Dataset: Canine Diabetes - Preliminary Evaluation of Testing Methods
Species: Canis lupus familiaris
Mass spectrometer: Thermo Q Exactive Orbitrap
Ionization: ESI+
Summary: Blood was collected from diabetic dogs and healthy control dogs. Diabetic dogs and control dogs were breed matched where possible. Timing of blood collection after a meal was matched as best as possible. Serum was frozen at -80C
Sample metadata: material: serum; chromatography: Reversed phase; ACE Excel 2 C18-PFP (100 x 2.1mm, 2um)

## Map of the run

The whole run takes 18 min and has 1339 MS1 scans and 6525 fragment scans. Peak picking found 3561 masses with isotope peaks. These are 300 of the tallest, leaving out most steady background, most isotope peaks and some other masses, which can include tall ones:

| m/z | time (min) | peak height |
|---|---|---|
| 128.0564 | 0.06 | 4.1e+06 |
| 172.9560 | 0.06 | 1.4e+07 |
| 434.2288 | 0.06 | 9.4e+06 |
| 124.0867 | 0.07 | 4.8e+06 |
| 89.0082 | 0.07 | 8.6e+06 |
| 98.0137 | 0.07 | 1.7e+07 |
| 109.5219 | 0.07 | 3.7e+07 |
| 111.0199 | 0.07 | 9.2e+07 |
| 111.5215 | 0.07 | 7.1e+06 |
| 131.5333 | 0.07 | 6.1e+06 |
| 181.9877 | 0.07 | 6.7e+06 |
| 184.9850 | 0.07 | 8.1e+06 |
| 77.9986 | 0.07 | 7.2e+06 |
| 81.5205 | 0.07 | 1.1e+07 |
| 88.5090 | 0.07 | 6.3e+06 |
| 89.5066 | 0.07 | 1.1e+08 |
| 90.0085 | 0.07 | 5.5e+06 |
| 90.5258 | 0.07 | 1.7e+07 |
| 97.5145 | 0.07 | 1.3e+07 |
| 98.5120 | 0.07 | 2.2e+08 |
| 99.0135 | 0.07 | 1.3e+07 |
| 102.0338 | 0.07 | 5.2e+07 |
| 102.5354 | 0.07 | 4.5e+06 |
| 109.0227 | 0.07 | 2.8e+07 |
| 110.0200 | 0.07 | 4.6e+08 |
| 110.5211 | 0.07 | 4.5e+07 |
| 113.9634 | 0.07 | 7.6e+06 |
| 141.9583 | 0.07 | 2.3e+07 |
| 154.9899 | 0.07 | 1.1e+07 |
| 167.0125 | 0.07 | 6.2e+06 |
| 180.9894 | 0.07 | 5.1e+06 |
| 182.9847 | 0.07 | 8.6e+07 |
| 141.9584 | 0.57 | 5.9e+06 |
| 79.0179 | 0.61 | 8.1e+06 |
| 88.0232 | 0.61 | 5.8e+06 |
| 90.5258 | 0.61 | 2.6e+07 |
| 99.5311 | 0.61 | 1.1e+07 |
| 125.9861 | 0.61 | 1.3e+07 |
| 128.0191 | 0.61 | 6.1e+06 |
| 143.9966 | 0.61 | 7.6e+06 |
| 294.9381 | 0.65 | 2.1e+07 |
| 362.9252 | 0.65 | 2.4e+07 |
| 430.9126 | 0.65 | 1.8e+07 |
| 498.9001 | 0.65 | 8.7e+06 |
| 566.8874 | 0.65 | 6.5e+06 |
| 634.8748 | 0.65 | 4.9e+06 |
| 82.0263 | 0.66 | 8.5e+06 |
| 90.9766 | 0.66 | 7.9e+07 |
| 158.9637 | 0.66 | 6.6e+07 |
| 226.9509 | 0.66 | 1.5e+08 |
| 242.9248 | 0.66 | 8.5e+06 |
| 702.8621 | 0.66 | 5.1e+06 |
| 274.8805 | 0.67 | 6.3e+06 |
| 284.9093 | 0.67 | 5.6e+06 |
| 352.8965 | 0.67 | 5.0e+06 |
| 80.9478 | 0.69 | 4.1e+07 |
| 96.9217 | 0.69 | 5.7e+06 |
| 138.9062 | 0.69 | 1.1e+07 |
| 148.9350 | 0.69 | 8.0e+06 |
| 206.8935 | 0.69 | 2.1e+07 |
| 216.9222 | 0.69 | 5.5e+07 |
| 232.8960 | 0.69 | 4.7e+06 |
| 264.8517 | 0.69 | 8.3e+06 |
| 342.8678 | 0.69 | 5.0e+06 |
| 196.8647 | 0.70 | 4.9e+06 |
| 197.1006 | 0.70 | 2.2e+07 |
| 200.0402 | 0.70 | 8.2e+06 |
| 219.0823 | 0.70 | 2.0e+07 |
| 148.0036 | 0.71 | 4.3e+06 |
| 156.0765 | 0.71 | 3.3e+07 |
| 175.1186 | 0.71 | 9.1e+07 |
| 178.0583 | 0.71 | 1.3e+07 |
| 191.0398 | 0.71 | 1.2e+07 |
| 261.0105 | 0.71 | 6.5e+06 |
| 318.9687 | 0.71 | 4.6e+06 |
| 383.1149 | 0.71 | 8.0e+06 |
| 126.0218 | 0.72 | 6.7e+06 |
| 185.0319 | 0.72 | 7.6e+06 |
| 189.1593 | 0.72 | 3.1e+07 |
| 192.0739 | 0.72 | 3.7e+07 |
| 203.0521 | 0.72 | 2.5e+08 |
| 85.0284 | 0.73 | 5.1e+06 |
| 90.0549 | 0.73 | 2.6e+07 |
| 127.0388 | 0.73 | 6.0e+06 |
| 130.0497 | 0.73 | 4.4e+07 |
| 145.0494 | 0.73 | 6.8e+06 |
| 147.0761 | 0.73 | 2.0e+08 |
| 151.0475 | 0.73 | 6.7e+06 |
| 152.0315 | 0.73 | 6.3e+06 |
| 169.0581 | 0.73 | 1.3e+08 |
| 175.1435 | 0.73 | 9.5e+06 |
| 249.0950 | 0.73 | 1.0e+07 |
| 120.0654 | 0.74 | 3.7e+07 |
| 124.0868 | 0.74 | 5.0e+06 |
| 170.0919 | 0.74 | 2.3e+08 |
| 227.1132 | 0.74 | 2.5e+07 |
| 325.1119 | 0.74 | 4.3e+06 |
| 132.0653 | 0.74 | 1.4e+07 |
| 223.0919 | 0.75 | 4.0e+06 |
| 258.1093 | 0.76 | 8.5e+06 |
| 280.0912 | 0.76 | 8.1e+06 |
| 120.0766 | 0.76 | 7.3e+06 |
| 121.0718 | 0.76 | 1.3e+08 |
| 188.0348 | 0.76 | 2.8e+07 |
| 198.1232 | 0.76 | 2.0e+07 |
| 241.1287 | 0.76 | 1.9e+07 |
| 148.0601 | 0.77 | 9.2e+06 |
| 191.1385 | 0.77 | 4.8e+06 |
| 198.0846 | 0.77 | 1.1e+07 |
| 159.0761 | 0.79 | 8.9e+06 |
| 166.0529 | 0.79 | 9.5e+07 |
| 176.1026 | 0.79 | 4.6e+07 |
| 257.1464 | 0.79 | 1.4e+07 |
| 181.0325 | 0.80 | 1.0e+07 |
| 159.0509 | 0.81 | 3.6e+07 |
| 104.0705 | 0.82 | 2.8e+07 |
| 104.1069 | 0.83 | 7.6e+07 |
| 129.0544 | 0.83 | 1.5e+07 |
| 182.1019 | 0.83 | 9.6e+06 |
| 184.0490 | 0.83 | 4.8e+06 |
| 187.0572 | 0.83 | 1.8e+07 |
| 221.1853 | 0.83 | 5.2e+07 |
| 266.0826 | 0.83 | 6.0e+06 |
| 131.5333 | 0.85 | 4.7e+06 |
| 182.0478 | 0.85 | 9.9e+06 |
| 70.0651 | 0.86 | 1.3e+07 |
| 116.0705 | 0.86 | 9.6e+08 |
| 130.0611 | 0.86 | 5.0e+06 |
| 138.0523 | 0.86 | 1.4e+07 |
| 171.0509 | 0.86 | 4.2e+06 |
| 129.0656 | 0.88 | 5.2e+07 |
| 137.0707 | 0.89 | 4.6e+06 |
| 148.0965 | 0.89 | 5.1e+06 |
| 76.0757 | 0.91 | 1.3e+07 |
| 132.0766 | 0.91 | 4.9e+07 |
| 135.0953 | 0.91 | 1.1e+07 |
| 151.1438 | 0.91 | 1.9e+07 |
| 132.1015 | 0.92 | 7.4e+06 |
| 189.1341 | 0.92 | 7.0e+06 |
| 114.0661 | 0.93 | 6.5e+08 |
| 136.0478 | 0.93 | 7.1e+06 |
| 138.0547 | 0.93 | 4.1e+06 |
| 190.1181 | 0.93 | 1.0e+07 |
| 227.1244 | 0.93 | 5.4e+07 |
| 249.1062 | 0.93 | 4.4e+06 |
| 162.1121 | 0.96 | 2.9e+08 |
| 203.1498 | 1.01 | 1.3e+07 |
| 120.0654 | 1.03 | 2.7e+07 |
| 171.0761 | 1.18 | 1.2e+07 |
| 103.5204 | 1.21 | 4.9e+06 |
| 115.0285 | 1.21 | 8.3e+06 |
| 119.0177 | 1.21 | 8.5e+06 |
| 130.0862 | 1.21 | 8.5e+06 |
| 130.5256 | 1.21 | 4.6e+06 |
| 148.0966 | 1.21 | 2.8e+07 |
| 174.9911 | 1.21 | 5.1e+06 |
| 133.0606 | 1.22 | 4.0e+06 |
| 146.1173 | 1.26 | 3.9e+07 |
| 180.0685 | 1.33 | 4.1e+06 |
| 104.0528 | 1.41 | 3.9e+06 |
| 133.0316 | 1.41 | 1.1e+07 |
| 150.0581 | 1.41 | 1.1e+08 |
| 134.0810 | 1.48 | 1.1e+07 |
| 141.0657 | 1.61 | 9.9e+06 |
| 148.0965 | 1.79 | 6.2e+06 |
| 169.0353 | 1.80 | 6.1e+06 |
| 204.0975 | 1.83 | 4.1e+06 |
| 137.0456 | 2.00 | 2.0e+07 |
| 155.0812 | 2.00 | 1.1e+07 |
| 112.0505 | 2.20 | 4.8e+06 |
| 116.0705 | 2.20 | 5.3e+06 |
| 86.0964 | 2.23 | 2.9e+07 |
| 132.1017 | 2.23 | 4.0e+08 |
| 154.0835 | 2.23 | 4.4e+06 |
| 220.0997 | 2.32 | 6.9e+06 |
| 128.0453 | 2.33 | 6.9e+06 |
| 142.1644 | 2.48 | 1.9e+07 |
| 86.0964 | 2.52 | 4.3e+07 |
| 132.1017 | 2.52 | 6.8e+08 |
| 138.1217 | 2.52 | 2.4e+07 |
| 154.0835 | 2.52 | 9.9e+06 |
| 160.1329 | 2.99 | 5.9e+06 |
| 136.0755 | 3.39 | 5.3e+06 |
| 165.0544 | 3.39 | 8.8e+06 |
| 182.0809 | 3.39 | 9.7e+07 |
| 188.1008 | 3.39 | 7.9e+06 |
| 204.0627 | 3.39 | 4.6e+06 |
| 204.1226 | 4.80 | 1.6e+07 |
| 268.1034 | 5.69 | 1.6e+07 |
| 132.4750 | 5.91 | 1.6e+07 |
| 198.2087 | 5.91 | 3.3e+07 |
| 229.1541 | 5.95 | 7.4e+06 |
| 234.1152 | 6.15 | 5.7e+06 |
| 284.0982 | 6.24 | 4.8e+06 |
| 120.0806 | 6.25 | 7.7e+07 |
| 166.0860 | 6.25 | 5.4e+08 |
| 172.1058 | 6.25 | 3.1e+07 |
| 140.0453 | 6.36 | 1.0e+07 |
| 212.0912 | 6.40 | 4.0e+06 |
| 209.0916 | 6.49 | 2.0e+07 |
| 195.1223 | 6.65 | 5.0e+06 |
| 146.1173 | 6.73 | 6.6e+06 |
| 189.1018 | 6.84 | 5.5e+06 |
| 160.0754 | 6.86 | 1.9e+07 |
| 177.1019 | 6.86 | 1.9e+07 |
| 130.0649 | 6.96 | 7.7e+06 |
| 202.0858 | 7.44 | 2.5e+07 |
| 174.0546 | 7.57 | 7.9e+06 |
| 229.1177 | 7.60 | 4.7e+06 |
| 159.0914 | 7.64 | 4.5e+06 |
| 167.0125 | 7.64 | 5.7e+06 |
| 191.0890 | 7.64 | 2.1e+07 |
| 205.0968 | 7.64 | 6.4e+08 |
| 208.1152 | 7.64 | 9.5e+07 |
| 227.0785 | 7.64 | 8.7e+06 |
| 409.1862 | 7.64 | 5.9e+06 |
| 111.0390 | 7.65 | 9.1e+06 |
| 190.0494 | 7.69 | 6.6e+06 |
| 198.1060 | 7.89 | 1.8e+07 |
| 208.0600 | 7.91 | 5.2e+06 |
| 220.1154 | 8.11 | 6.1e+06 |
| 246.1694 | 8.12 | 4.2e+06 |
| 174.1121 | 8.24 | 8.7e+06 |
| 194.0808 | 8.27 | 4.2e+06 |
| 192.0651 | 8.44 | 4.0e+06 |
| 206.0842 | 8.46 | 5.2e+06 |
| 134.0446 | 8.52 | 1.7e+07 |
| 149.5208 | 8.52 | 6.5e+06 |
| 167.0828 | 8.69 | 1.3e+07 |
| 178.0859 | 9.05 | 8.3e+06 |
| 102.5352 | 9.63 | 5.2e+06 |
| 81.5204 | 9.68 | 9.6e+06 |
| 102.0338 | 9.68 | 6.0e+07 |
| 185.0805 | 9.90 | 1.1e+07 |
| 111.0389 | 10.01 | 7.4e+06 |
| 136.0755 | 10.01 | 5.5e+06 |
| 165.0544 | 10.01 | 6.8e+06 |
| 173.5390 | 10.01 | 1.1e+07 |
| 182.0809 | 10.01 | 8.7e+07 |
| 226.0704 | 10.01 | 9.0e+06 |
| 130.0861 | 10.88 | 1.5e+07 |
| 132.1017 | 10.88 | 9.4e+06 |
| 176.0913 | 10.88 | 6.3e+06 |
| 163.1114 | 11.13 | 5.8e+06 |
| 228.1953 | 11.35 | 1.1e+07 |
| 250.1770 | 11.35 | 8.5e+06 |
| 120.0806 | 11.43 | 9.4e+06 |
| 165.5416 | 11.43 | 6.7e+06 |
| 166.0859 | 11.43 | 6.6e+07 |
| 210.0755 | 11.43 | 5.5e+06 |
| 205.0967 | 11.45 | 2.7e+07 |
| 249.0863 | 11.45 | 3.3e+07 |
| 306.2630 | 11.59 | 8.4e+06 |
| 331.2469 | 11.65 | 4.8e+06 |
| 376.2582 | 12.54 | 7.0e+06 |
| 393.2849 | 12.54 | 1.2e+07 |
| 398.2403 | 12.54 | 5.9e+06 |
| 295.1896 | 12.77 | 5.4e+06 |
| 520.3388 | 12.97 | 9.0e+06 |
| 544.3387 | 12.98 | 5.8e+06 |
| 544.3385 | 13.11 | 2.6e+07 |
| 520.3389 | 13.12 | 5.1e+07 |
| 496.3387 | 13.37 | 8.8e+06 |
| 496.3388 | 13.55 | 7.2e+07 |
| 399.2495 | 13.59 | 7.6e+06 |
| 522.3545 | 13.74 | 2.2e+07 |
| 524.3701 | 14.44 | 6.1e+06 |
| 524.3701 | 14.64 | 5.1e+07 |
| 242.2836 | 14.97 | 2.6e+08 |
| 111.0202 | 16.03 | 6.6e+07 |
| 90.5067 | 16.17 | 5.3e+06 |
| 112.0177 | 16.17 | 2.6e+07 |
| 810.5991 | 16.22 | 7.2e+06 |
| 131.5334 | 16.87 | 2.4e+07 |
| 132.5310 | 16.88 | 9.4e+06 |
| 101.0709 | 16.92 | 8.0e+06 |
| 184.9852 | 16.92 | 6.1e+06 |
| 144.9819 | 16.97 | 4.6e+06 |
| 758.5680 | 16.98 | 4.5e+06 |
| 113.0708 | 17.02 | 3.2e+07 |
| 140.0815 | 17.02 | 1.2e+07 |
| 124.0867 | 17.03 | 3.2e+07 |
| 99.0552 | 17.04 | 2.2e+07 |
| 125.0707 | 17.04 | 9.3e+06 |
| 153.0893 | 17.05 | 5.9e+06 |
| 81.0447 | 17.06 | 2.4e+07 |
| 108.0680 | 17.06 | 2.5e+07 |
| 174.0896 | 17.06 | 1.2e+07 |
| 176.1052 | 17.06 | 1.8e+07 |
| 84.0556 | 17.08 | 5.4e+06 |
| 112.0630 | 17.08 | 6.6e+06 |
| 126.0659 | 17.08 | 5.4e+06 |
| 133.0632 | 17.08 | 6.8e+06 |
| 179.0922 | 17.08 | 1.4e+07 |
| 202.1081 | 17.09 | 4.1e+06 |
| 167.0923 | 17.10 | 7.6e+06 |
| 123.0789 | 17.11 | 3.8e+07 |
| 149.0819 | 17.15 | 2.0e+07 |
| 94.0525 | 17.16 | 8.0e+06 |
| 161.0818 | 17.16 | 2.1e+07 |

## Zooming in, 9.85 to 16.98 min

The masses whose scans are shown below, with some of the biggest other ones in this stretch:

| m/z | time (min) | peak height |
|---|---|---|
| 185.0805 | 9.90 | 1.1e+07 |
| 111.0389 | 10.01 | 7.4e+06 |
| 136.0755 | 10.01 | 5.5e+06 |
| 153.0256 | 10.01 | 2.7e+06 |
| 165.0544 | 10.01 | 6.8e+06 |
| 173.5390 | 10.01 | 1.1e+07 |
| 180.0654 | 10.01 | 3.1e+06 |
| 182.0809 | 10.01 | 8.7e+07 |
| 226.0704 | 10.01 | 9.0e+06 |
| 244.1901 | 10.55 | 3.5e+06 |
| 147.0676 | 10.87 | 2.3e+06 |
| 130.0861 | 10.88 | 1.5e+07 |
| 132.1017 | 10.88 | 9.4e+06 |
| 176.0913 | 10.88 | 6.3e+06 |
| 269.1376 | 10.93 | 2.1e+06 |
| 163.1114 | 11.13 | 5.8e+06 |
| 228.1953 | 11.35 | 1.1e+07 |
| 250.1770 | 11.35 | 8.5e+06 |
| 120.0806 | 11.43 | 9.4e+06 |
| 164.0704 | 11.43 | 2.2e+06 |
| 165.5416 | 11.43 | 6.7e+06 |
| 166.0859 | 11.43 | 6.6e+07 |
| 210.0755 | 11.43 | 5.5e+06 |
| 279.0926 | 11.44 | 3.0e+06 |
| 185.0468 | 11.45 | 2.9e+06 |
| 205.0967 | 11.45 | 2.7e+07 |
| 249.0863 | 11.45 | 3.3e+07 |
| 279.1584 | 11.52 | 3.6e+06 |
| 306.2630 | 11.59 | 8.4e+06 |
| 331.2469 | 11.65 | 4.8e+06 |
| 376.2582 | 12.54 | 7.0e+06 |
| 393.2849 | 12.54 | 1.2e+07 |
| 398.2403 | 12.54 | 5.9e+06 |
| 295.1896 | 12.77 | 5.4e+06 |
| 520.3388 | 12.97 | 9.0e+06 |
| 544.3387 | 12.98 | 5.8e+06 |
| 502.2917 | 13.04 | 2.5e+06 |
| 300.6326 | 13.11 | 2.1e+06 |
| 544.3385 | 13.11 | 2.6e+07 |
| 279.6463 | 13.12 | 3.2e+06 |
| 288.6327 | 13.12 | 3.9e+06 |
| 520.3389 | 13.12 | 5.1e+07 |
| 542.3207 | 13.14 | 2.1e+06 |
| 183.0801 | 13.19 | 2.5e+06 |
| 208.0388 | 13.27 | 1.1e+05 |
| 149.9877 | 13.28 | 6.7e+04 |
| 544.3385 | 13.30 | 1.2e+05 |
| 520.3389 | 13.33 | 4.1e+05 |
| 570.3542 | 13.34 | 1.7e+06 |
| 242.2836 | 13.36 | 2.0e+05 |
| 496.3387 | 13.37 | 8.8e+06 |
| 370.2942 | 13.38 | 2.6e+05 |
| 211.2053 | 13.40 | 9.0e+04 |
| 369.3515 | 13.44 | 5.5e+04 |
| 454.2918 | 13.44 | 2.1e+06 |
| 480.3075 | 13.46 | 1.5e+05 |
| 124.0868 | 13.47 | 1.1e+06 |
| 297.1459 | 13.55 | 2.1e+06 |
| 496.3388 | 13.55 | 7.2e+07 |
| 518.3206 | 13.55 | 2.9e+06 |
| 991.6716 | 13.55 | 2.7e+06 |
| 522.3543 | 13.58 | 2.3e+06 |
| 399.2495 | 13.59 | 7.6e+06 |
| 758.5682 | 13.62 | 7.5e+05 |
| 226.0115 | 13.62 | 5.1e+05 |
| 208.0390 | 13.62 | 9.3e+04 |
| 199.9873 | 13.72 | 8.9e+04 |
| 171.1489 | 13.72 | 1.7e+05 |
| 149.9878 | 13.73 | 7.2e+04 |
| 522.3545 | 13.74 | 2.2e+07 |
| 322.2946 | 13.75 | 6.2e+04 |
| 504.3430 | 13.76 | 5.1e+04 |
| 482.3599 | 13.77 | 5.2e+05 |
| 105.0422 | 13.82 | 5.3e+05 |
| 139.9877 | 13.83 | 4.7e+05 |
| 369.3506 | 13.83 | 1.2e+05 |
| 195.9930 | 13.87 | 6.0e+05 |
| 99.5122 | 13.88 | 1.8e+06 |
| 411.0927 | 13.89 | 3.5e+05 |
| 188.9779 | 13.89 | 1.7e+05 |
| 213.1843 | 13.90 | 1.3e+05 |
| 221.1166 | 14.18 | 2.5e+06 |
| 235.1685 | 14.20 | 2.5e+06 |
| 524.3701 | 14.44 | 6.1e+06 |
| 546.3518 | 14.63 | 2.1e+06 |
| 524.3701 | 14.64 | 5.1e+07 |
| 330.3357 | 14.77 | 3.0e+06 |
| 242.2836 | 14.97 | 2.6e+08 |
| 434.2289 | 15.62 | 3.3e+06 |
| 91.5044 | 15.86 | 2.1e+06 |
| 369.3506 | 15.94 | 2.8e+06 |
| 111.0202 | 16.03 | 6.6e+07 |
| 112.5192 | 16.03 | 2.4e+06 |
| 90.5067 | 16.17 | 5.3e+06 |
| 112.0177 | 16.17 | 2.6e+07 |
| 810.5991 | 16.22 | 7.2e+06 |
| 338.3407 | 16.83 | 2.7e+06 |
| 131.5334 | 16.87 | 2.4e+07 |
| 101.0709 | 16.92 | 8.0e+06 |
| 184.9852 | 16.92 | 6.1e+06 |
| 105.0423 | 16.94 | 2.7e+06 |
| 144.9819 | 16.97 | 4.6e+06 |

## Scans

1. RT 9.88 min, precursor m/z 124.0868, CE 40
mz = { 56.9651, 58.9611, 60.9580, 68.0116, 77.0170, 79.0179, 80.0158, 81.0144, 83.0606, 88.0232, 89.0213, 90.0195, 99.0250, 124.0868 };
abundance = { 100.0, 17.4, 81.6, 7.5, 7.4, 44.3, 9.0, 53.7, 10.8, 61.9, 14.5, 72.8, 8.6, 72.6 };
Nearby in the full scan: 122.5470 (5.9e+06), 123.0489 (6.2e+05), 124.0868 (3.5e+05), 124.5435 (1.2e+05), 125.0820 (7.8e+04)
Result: Tentative composition C6H10N3+. Possibly formed in the source. Some main peaks are unassigned, so the spectrum may be mixed.

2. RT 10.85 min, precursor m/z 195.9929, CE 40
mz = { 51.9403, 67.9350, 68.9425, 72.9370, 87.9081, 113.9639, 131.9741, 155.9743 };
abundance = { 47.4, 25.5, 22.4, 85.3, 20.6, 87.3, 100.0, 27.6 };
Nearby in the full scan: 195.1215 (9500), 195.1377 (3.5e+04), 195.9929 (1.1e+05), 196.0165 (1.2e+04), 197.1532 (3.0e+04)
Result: Likely inorganic or metal-containing ion. Estimated probability 0.80.

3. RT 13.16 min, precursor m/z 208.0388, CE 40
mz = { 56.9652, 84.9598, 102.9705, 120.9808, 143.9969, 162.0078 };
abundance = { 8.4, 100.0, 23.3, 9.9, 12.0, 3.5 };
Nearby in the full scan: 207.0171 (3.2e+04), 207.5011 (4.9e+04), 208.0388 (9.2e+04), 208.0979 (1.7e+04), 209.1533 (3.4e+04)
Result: Likely inorganic or metal-containing ion. Estimated probability 0.80.

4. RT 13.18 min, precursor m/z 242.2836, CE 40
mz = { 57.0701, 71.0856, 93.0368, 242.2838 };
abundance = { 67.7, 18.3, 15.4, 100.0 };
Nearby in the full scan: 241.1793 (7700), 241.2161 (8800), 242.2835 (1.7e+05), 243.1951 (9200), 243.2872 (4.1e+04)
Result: The ion is C16H36N+. Estimated probability 1.00.
Peak formulas, by exact mass:
- 57.0701 = C4H9+ (loss of C12H27N)
- 71.0856 = C5H11+ (loss of C11H25N)
- 242.2838 = precursor

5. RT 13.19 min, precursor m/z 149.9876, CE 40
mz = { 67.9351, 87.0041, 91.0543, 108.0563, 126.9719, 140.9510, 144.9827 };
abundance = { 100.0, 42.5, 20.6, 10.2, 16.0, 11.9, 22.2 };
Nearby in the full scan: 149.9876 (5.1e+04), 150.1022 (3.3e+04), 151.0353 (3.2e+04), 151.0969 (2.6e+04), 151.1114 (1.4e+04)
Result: Likely inorganic or metal-containing ion. Estimated probability 0.80.

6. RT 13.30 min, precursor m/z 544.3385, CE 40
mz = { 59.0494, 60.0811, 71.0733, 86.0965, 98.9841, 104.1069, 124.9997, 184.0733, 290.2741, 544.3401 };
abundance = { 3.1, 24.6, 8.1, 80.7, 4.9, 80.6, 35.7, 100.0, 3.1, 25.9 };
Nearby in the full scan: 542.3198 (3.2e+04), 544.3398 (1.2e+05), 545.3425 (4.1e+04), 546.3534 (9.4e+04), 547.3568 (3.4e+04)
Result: lysophosphatidylcholine; LPC 20:4; C28H50NO7P; [M+H]+.
Peak formulas, by exact mass:
- 60.0811 = C3H10N+
- 86.0965 = C5H12N+
- 98.9841 = H4O4P+
- 104.1069 = C5H14NO+
- 124.9997 = C2H6O4P+
- 184.0733 = C5H15NO4P+
- 544.3401 = precursor

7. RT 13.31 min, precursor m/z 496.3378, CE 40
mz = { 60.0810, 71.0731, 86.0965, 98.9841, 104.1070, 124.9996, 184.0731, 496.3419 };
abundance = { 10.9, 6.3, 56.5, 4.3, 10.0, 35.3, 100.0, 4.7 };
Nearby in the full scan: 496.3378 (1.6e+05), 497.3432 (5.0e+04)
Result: Level 3: LPC 16:0 | C24H50NO7P | [M+H]+. The spectrum gives chain length, not branching or attachment site.
Peak formulas, by exact mass:
- 60.0810 = C3H10N+
- 86.0965 = C5H12N+
- 98.9841 = H4O4P+
- 104.1070 = C5H14NO+
- 124.9996 = C2H6O4P+
- 184.0731 = C5H15NO4P+
- 496.3419 = precursor

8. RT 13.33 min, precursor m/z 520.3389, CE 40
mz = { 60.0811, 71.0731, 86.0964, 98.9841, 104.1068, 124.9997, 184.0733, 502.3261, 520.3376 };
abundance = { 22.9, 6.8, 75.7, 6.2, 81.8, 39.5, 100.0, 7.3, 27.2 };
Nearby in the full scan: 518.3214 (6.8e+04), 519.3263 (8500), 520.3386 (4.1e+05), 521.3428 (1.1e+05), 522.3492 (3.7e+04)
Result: Level 3: LPC 18:2 | C26H50NO7P | [M+H]+.
Peak formulas, by exact mass:
- 60.0811 = C3H10N+
- 86.0964 = C5H12N+
- 98.9841 = H4O4P+
- 104.1068 = C5H14NO+
- 124.9997 = C2H6O4P+
- 184.0733 = C5H15NO4P+
- 520.3376 = precursor

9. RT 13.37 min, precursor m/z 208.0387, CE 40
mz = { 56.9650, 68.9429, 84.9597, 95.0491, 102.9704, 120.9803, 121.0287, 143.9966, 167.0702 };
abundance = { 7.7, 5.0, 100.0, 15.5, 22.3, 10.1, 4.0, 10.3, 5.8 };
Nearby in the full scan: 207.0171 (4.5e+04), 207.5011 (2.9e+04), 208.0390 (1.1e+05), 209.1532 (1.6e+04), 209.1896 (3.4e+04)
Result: Likely inorganic or metal-containing ion. Estimated probability 0.80.

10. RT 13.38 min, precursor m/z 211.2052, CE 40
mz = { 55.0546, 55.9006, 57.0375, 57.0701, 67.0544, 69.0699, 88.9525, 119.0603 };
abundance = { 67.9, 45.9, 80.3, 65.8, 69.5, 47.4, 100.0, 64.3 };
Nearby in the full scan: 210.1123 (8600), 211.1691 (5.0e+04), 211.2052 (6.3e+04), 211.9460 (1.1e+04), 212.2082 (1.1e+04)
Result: Tentative composition C14H27O+. Some main peaks are unassigned, so the spectrum may be mixed.

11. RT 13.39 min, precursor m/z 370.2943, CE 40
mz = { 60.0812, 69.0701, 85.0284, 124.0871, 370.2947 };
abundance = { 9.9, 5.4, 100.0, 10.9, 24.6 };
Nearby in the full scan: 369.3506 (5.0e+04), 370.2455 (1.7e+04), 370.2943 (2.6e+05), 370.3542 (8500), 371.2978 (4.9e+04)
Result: Ion C21H40NO4+, likely [M]+ of C21H40NO4; structure open. Estimated probability 0.87. Class: Fatty Acyls.
Peak formulas, by exact mass:
- 60.0812 = C3H10N+
- 69.0701 = C5H9+
- 85.0284 = C4H5O2+
- 370.2947 = precursor

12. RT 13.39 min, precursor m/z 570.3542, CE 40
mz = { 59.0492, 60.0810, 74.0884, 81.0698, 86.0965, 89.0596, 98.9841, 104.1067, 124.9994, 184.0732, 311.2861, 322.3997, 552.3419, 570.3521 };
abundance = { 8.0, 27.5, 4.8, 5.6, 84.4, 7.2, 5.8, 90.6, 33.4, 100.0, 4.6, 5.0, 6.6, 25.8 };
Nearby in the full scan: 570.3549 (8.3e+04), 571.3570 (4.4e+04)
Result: Fragments are those of a lysophosphatidylcholine. Mass fits LPC 22:5, C30H52NO7P, as [M+H]+.
Peak formulas, by exact mass:
- 59.0492 = C3H7O+
- 60.0810 = C3H10N+
- 81.0698 = C6H9+
- 86.0965 = C5H12N+
- 98.9841 = H4O4P+
- 104.1067 = C5H14NO+
- 124.9994 = C2H6O4P+
- 184.0732 = C5H15NO4P+
- 570.3521 = precursor

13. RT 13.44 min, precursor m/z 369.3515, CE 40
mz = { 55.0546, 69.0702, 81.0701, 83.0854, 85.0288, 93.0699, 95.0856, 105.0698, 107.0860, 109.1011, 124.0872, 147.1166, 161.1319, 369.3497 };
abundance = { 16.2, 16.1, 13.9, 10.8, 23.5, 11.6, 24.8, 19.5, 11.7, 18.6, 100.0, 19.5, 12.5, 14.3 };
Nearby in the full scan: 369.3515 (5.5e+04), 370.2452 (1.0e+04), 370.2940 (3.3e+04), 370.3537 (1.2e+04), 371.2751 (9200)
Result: The ion is C27H45+. This scan alone may not settle the call. Estimated probability 0.98.
Peak formulas, by exact mass:
- 55.0546 = C4H7+
- 69.0702 = C5H9+
- 81.0701 = C6H9+
- 83.0854 = C6H11+
- 93.0699 = C7H9+
- 95.0856 = C7H11+
- 105.0698 = C8H9+
- 107.0860 = C8H11+
- 109.1011 = C8H13+
- 147.1166 = C11H15+
- 161.1319 = C12H17+
- 369.3497 = precursor
Structure candidates, most likely first:
- Cholestan-3-One, CC(C)CCCC(C)C1CCC2C3CCC4CC(=O)CCC4(C)C3CCC12C as [M+H-H2O]+ 0.16
- 5-beta-cholestan-3-beta,6-beta-diol, CC(C)CCCC(C)C1CCC2C3CC(O)C4CC(O)CCC4(C)C3CCC12C as [M+H-2H2O]+ 0.06
- 5beta-cholestane-3alpha,7alpha-diol, CC(C)CCCC(C)C1CCC2C3C(O)CC4CC(O)CCC4(C)C3CCC12C as [M+H-2H2O]+ 0.06
- 5alpha-Hydroxycholesterol, CC(C)CCCC(C)C1CCC2C3CCC4(O)CC(O)CCC4(C)C3CCC12C as [M+H-2H2O]+ 0.05
- CC(C)CCCC(C)C1CCC2C3CCC4CC(O)CC(O)C4(C)C3CCC12C as [M+H-2H2O]+ 0.05
- not listed 0.62

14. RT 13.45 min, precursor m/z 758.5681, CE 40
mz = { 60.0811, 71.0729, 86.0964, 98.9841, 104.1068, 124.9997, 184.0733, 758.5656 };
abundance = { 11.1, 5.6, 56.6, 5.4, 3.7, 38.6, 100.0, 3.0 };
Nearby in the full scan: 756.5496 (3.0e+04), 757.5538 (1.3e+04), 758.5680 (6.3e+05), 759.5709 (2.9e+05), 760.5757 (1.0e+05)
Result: [M+H]+ of PC 34:2, C42H80NO8P (rule-based lipid annotation).
Peak formulas, by exact mass:
- 60.0811 = C3H10N+
- 86.0964 = C5H12N+
- 98.9841 = H4O4P+
- 124.9997 = C2H6O4P+
- 184.0733 = C5H15NO4P+
- 758.5656 = precursor

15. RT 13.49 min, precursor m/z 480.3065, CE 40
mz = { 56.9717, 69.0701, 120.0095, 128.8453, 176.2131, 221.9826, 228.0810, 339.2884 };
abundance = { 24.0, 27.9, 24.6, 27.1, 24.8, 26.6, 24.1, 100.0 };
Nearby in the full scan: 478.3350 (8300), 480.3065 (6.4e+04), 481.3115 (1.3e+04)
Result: lysophosphatidylethanolamine; LPE 18:1; C23H46NO7P; [M+H]+.
Peak formulas, by exact mass:
- 69.0701 = C5H9+
- 339.2884 = C21H39O3+ (loss of C2H8NO4P)

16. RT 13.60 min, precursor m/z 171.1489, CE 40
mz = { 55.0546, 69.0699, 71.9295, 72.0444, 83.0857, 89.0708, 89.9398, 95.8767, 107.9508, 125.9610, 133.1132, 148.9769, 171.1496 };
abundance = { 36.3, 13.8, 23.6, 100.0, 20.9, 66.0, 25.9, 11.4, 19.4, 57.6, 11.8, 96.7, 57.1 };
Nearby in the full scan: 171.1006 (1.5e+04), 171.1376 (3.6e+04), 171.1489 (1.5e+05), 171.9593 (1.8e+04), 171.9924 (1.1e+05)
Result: Tentatively 3-Cyclohexyl-1,1-dimethylurea, CN(C)C(=O)NC1CCCCC1 or a related isomer (C9H18N2O, [M+H]+).

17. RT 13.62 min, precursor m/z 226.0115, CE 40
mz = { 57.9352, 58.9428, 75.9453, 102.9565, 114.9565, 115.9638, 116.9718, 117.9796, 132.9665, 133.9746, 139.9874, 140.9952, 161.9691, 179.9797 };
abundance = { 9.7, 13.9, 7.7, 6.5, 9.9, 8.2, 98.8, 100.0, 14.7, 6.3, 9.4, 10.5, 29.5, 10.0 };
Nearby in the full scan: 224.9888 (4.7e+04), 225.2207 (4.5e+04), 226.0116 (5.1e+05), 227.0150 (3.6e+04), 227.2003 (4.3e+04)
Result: Likely inorganic or metal-containing ion. Estimated probability 0.80.

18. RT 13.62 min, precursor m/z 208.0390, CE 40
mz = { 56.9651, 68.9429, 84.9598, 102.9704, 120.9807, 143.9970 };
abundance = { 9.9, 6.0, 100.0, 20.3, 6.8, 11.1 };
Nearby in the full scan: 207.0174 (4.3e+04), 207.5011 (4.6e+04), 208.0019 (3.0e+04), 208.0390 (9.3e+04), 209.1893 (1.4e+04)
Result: Likely inorganic or metal-containing ion. Estimated probability 0.80.

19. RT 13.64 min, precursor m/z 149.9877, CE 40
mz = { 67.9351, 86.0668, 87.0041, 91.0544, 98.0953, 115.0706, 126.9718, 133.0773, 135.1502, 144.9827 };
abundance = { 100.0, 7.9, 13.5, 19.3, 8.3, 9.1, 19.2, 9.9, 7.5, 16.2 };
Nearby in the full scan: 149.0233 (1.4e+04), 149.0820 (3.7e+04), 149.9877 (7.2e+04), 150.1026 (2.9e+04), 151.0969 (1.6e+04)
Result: Likely inorganic or metal-containing ion. Estimated probability 0.80.

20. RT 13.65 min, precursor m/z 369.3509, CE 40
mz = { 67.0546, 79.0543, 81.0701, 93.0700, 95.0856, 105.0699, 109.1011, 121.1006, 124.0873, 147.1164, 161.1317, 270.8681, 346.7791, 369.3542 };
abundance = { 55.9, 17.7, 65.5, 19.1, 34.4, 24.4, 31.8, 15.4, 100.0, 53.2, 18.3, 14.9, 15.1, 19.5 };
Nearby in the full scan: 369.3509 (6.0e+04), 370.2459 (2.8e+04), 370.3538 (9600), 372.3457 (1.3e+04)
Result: Tentative composition C27H45+. Estimated probability 0.76.
Peak formulas, by exact mass:
- 67.0546 = C5H7+
- 79.0543 = C6H7+
- 81.0701 = C6H9+
- 93.0700 = C7H9+
- 95.0856 = C7H11+
- 105.0699 = C8H9+
- 109.1011 = C8H13+
- 121.1006 = C9H13+
- 147.1164 = C11H15+
- 161.1317 = C12H17+
- 369.3542 = precursor

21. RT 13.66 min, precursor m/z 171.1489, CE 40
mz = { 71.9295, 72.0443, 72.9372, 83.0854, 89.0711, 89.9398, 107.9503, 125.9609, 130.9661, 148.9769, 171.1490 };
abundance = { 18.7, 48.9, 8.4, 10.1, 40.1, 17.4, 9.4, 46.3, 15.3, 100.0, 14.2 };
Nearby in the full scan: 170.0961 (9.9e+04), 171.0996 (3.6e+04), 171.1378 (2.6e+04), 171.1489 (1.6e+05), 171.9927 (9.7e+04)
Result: Tentative composition C9H19N2O+. Some main peaks are unassigned, so the spectrum may be mixed.

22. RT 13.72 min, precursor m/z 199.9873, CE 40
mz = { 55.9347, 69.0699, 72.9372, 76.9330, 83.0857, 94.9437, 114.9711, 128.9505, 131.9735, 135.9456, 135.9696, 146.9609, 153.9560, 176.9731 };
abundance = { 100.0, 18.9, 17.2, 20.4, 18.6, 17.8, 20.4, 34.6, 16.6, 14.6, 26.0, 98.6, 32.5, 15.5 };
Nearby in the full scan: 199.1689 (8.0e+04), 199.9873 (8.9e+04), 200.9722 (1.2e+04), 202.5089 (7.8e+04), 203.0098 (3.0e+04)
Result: Likely inorganic or metal-containing ion. Estimated probability 0.80.

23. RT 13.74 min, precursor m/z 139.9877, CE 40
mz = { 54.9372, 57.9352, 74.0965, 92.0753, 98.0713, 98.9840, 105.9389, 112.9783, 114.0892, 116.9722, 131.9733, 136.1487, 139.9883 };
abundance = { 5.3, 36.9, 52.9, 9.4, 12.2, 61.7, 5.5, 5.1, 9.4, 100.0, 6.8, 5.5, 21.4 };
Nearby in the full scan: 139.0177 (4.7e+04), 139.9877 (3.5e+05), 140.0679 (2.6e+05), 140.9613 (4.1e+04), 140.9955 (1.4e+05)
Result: Likely inorganic or metal-containing ion. This scan alone may not settle the call. Estimated probability 0.78.

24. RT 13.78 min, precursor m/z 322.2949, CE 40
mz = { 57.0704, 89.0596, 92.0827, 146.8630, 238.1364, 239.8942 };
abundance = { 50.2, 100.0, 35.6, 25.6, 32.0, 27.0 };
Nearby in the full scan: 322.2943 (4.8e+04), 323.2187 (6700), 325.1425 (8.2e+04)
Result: Tentatively 2-[2-(2-undecoxyethoxy)ethoxy]ethanol, CCCCCCCCCCCOCCOCCOCCO or a related isomer (C17H36O4, [M+NH4]+). This scan alone may not settle the call. Estimated probability 0.67.
Peak formulas, by exact mass:
- 57.0704 = C4H9+

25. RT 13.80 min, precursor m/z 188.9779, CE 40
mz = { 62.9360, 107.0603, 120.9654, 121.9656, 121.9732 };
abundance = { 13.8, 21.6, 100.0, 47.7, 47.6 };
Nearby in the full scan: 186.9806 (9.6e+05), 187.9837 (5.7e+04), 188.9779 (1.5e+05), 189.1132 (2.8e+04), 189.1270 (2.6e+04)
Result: Likely inorganic or metal-containing ion. Estimated probability 0.80.

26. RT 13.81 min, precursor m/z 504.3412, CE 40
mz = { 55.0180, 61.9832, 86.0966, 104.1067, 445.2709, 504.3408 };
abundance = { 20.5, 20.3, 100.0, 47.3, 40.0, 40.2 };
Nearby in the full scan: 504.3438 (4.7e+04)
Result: Probably LPC O-16:0, C24H52NO6P, as [M+Na]+. Estimated probability 0.81.
Peak formulas, by exact mass:
- 55.0180 = C3H3O+
- 86.0966 = C5H12N+
- 104.1067 = C5H14NO+
- 504.3408 = precursor

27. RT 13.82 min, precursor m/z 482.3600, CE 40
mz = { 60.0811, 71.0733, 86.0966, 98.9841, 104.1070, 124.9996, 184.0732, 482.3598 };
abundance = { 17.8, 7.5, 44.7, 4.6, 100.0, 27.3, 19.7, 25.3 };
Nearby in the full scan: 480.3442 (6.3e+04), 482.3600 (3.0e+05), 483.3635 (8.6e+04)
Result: Appears at about the same time as scan 26, and the two masses fit one molecule, C24H52NO6P, as [M+Na]+ there and [M+H]+ here. [M+H]+ of LPC O-16:0, C24H52NO6P; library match, given at the level the spectrum supports.
Peak formulas, by exact mass:
- 60.0811 = C3H10N+
- 86.0966 = C5H12N+
- 98.9841 = H4O4P+
- 104.1070 = C5H14NO+
- 124.9996 = C2H6O4P+
- 184.0732 = C5H15NO4P+
- 482.3598 = precursor

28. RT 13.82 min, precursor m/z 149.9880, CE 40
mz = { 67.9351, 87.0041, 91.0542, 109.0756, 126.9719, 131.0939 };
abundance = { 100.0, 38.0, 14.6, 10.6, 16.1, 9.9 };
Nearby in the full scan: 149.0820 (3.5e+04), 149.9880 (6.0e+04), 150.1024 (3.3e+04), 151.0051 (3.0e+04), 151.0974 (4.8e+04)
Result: Likely inorganic or metal-containing ion. Estimated probability 0.80.

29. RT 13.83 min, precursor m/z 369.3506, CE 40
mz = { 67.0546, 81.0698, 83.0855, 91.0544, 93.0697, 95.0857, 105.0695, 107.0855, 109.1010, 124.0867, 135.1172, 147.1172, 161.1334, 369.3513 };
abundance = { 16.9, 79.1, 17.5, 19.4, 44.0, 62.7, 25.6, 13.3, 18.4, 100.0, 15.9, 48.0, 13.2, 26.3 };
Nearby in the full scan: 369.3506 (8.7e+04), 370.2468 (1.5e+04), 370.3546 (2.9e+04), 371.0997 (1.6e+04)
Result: Tentative composition C27H45+. This scan alone may not settle the call. Estimated probability 0.75.
Peak formulas, by exact mass:
- 67.0546 = C5H7+
- 81.0698 = C6H9+
- 83.0855 = C6H11+
- 91.0544 = C7H7+
- 93.0697 = C7H9+
- 95.0857 = C7H11+
- 105.0695 = C8H9+
- 107.0855 = C8H11+
- 109.1010 = C8H13+
- 135.1172 = C10H15+
- 147.1172 = C11H15+
- 161.1334 = C12H17+
- 369.3513 = precursor

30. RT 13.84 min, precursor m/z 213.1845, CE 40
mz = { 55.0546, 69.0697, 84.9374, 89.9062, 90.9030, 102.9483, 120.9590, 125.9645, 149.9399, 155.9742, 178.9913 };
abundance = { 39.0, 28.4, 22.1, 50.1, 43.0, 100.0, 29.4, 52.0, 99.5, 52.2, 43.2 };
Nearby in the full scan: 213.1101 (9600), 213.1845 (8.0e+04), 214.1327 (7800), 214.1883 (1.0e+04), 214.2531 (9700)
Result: Likely inorganic or metal-containing ion. Estimated probability 0.80.

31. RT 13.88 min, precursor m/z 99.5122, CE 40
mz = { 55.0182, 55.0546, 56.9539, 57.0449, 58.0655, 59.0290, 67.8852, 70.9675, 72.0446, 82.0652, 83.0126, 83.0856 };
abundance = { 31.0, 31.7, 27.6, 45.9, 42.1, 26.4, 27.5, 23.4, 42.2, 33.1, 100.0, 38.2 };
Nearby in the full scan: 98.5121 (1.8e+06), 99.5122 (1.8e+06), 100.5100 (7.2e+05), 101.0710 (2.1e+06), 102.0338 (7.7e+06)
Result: No confident formula. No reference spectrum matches.

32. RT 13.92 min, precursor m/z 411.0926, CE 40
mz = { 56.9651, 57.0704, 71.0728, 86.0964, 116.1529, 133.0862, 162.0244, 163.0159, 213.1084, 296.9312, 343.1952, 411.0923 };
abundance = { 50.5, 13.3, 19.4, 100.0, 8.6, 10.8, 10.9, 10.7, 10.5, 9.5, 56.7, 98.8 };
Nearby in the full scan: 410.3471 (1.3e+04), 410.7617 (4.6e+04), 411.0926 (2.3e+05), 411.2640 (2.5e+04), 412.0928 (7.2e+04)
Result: No confident formula. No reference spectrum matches.

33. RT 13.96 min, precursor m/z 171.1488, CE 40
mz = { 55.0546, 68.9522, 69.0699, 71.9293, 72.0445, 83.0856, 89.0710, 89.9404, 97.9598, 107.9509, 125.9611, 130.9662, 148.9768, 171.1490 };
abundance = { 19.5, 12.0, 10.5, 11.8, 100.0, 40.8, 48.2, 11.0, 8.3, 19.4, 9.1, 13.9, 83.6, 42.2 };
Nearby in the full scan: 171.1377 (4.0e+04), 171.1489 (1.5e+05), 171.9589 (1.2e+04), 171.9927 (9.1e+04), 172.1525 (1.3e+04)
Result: Tentatively 3-Cyclohexyl-1,1-dimethylurea, CN(C)C(=O)NC1CCCCC1 or a related isomer (C9H18N2O, [M+H]+). Estimated probability 0.56.
Peak formulas, by exact mass:
- 55.0546 = C4H7+ (loss of C5H12N2O)
- 69.0699 = C5H9+ (loss of C4H10N2O)
- 72.0445 = C3H6NO+ (loss of C6H13N)
- 83.0856 = C6H11+ (loss of C3H8N2O)
- 89.0710 = C3H9N2O+ (loss of C6H10)
- 171.1490 = precursor
Structure candidates for C9H18N2O [M+H]+, most likely first:
- 3-Cyclohexyl-1,1-dimethylurea, CN(C)C(=O)NC1CCCCC1 0.47
- not listed 0.53

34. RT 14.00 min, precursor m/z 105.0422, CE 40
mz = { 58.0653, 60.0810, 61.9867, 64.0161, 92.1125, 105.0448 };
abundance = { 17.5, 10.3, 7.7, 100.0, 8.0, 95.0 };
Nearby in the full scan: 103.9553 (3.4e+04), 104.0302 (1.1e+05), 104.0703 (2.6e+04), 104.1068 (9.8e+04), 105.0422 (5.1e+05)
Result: No confident formula. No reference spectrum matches.

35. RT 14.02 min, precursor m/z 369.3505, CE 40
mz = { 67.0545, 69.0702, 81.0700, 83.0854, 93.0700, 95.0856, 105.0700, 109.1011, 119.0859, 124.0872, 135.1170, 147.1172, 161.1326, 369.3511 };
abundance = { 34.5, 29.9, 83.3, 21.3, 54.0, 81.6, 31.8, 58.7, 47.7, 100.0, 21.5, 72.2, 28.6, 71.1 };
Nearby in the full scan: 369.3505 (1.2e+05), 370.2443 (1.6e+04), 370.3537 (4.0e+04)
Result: The ion is C27H45+. Estimated probability 1.00.
Peak formulas, by exact mass:
- 67.0545 = C5H7+
- 69.0702 = C5H9+
- 81.0700 = C6H9+
- 83.0854 = C6H11+
- 93.0700 = C7H9+
- 95.0856 = C7H11+
- 105.0700 = C8H9+
- 109.1011 = C8H13+
- 119.0859 = C9H11+
- 135.1170 = C10H15+
- 147.1172 = C11H15+
- 161.1326 = C12H17+
- 369.3511 = precursor
Structure candidates, most likely first:
- Cholestan-3-One, CC(C)CCCC(C)C1CCC2C3CCC4CC(=O)CCC4(C)C3CCC12C as [M+H-H2O]+ 0.18
- 5-beta-cholestan-3-beta,6-beta-diol, CC(C)CCCC(C)C1CCC2C3CC(O)C4CC(O)CCC4(C)C3CCC12C as [M+H-2H2O]+ 0.07
- 5beta-cholestane-3alpha,7alpha-diol, CC(C)CCCC(C)C1CCC2C3C(O)CC4CC(O)CCC4(C)C3CCC12C as [M+H-2H2O]+ 0.06
- 5alpha-Hydroxycholesterol, CC(C)CCCC(C)C1CCC2C3CCC4(O)CC(O)CCC4(C)C3CCC12C as [M+H-2H2O]+ 0.06
- CC(C)CCCC(C)C1CCC2C3CCC4CC(O)CC(O)C4(C)C3CCC12C as [M+H-2H2O]+ 0.05
- not listed 0.58

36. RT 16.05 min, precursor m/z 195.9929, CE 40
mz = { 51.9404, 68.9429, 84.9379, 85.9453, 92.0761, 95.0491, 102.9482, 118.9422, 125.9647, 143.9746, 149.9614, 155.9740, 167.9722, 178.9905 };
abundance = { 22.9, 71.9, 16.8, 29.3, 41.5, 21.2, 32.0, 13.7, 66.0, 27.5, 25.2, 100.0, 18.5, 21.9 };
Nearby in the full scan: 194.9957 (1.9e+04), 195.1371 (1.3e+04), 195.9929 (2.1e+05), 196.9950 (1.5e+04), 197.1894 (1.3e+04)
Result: Likely inorganic or metal-containing ion. Estimated probability 0.65.

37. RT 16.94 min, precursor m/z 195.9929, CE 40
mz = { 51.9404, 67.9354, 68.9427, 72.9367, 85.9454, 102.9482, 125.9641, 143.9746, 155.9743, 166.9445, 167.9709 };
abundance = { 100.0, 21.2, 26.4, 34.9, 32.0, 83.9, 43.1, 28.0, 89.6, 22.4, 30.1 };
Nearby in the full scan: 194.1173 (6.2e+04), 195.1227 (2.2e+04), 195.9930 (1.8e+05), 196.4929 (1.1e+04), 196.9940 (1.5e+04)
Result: Likely inorganic or metal-containing ion. Estimated probability 0.80.

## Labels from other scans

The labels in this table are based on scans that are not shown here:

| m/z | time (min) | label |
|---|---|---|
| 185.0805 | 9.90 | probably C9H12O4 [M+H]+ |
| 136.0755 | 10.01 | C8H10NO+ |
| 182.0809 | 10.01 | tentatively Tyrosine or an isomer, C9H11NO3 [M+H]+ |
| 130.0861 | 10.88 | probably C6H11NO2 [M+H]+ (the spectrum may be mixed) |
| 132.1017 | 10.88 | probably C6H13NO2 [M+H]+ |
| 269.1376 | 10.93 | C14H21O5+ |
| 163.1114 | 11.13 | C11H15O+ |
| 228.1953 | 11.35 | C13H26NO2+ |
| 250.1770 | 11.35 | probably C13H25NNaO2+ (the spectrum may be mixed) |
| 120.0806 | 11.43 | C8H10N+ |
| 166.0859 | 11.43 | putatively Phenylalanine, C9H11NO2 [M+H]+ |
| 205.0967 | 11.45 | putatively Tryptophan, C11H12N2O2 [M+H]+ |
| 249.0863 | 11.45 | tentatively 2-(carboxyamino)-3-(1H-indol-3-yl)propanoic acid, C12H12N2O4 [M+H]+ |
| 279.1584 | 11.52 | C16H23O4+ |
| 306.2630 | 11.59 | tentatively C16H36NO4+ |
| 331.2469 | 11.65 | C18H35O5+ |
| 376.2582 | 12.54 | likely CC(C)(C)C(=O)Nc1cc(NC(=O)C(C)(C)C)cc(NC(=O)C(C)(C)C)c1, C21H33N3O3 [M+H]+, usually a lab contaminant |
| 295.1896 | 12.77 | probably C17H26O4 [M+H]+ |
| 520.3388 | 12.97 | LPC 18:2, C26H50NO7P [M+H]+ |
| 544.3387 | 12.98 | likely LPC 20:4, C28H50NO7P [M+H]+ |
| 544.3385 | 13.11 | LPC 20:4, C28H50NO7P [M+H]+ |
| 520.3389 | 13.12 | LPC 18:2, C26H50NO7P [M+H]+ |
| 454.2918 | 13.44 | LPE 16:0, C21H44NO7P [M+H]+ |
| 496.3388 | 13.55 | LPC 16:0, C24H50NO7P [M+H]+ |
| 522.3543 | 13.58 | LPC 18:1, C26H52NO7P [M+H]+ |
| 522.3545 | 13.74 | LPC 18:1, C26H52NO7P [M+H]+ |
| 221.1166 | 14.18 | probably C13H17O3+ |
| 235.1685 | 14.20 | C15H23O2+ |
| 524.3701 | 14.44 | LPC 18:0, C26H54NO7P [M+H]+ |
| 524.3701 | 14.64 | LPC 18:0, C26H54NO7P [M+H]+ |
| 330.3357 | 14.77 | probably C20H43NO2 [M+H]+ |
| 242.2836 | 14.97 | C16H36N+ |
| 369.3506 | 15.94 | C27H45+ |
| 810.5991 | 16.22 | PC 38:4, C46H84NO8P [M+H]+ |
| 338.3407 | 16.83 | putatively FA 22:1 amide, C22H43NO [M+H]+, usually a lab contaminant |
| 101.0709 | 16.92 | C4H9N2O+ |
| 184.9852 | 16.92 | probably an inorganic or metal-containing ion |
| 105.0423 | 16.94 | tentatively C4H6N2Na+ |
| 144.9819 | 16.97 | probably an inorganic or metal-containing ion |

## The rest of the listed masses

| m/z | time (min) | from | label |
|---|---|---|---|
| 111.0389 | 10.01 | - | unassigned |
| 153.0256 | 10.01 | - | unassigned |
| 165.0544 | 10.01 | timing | probably [M+H-NH3]+ of the molecule that gives 182.0809 (tentatively Tyrosine or an isomer) |
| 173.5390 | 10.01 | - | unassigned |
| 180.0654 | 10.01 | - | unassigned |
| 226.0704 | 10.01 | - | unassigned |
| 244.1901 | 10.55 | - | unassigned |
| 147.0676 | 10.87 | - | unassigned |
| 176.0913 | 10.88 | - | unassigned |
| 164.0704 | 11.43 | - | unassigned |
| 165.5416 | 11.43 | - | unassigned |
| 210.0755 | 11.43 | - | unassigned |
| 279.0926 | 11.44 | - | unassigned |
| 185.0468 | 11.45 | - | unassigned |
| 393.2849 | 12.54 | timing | probably [M+NH4]+ of the molecule that gives 376.2582 (C21H33N3O3), usually a lab contaminant |
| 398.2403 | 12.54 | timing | probably [M+Na]+ of the molecule that gives 376.2582 (C21H33N3O3), usually a lab contaminant |
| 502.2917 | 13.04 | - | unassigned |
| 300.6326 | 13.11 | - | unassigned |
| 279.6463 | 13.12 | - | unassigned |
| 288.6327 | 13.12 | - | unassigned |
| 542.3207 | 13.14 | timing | probably [M+Na]+ of the molecule that gives 520.3389 (LPC 18:2) |
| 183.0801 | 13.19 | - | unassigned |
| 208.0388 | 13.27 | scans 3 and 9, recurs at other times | probably an inorganic or metal-containing ion (perhaps background, or a peak's tail) |
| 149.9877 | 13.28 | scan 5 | probably an inorganic or metal-containing ion |
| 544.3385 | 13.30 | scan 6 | LPC 20:4, C28H50NO7P [M+H]+ |
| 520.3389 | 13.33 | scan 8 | LPC 18:2, C26H50NO7P [M+H]+ |
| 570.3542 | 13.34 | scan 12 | LPC 22:5, C30H52NO7P [M+H]+ |
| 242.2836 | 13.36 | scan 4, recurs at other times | C16H36N+ (perhaps background, or a peak's tail) |
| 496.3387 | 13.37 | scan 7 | LPC 16:0, C24H50NO7P [M+H]+ |
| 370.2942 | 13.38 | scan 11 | probably C21H40NO4 [M]+ |
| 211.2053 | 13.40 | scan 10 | tentatively C14H27O+ (the spectrum may be mixed) |
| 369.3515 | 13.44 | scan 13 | probably C27H45+ |
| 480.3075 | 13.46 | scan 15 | LPE 18:1, C23H46NO7P [M+H]+ |
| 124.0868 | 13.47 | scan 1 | tentatively C6H10N3+ (the spectrum may be mixed) |
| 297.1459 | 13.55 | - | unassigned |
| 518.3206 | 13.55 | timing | probably [M+Na]+ of the molecule that gives 496.3388 (LPC 16:0) |
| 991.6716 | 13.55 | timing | probably [2M+H]+ of the molecule that gives 496.3388 (LPC 16:0) |
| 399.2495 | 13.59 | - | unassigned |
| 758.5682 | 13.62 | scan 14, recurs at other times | PC 34:2, C42H80NO8P [M+H]+ (perhaps background, or a peak's tail) |
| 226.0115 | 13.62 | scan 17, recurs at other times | probably an inorganic or metal-containing ion (perhaps background, or a peak's tail) |
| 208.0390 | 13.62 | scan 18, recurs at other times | probably an inorganic or metal-containing ion (perhaps background, or a peak's tail) |
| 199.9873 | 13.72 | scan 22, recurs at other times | probably an inorganic or metal-containing ion (perhaps background, or a peak's tail) |
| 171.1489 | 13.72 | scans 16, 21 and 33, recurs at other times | tentatively 3-Cyclohexyl-1,1-dimethylurea or an isomer, C9H18N2O [M+H]+ (perhaps background, or a peak's tail) |
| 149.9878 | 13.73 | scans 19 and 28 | probably an inorganic or metal-containing ion |
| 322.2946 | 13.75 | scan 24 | tentatively 2-[2-(2-undecoxyethoxy)ethoxy]ethanol or an isomer, C17H36O4 [M+NH4]+, usually a lab contaminant |
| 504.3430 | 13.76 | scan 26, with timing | probably [M+Na]+ of the molecule that gives 482.3599 (putatively LPC O-16:0) |
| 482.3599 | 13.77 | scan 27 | putatively LPC O-16:0, C24H52NO6P [M+H]+ |
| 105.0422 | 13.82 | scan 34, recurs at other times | unassigned (perhaps background, or a peak's tail) |
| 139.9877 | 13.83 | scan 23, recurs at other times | probably an inorganic or metal-containing ion (perhaps background, or a peak's tail) |
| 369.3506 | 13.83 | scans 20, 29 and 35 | tentatively C27H45+ |
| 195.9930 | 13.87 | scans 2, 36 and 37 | probably an inorganic or metal-containing ion |
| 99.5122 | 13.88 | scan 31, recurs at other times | unassigned (perhaps background, or a peak's tail) |
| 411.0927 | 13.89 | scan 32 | unassigned |
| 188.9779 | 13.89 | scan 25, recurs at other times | probably an inorganic or metal-containing ion (perhaps background, or a peak's tail) |
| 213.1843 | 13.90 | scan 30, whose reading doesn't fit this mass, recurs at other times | unassigned (perhaps background, or a peak's tail) |
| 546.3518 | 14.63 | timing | probably [M+Na]+ of the molecule that gives 524.3701 (LPC 18:0) |
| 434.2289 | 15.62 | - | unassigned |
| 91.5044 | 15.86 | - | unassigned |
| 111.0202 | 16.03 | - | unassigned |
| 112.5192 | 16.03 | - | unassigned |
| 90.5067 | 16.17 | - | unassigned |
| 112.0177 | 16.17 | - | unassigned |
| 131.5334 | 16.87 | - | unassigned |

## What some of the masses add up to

- At 10.01 min, 2 masses probably come from one molecule, tentatively Tyrosine or an isomer (C9H11NO3): 182.0809 [M+H]+ and 165.0544 [M+H-NH3]+.
- At 12.54 min, 3 masses probably come from one molecule, likely CC(C)(C)C(=O)Nc1cc(NC(=O)C(C)(C)C)cc(NC(=O)C(C)(C)C)c1 (C21H33N3O3), usually a lab contaminant: 376.2582 [M+H]+, 398.2403 [M+Na]+ and 393.2849 [M+NH4]+.
- At 13.12 min, 2 masses probably come from one molecule, LPC 18:2 (C26H50NO7P): 520.3389 [M+H]+ and 542.3207 [M+Na]+.
- At 13.55 min, 3 masses probably come from one molecule, LPC 16:0 (C24H50NO7P): 496.3388 [M+H]+, 518.3206 [M+Na]+ and 991.6716 [2M+H]+.
- At 13.77 min, 2 masses probably come from one molecule, putatively LPC O-16:0 (C24H52NO6P): 482.3599 [M+H]+ and 504.3430 [M+Na]+.
- At 14.64 min, 2 masses probably come from one molecule, LPC 18:0 (C26H54NO7P): 524.3701 [M+H]+ and 546.3518 [M+Na]+.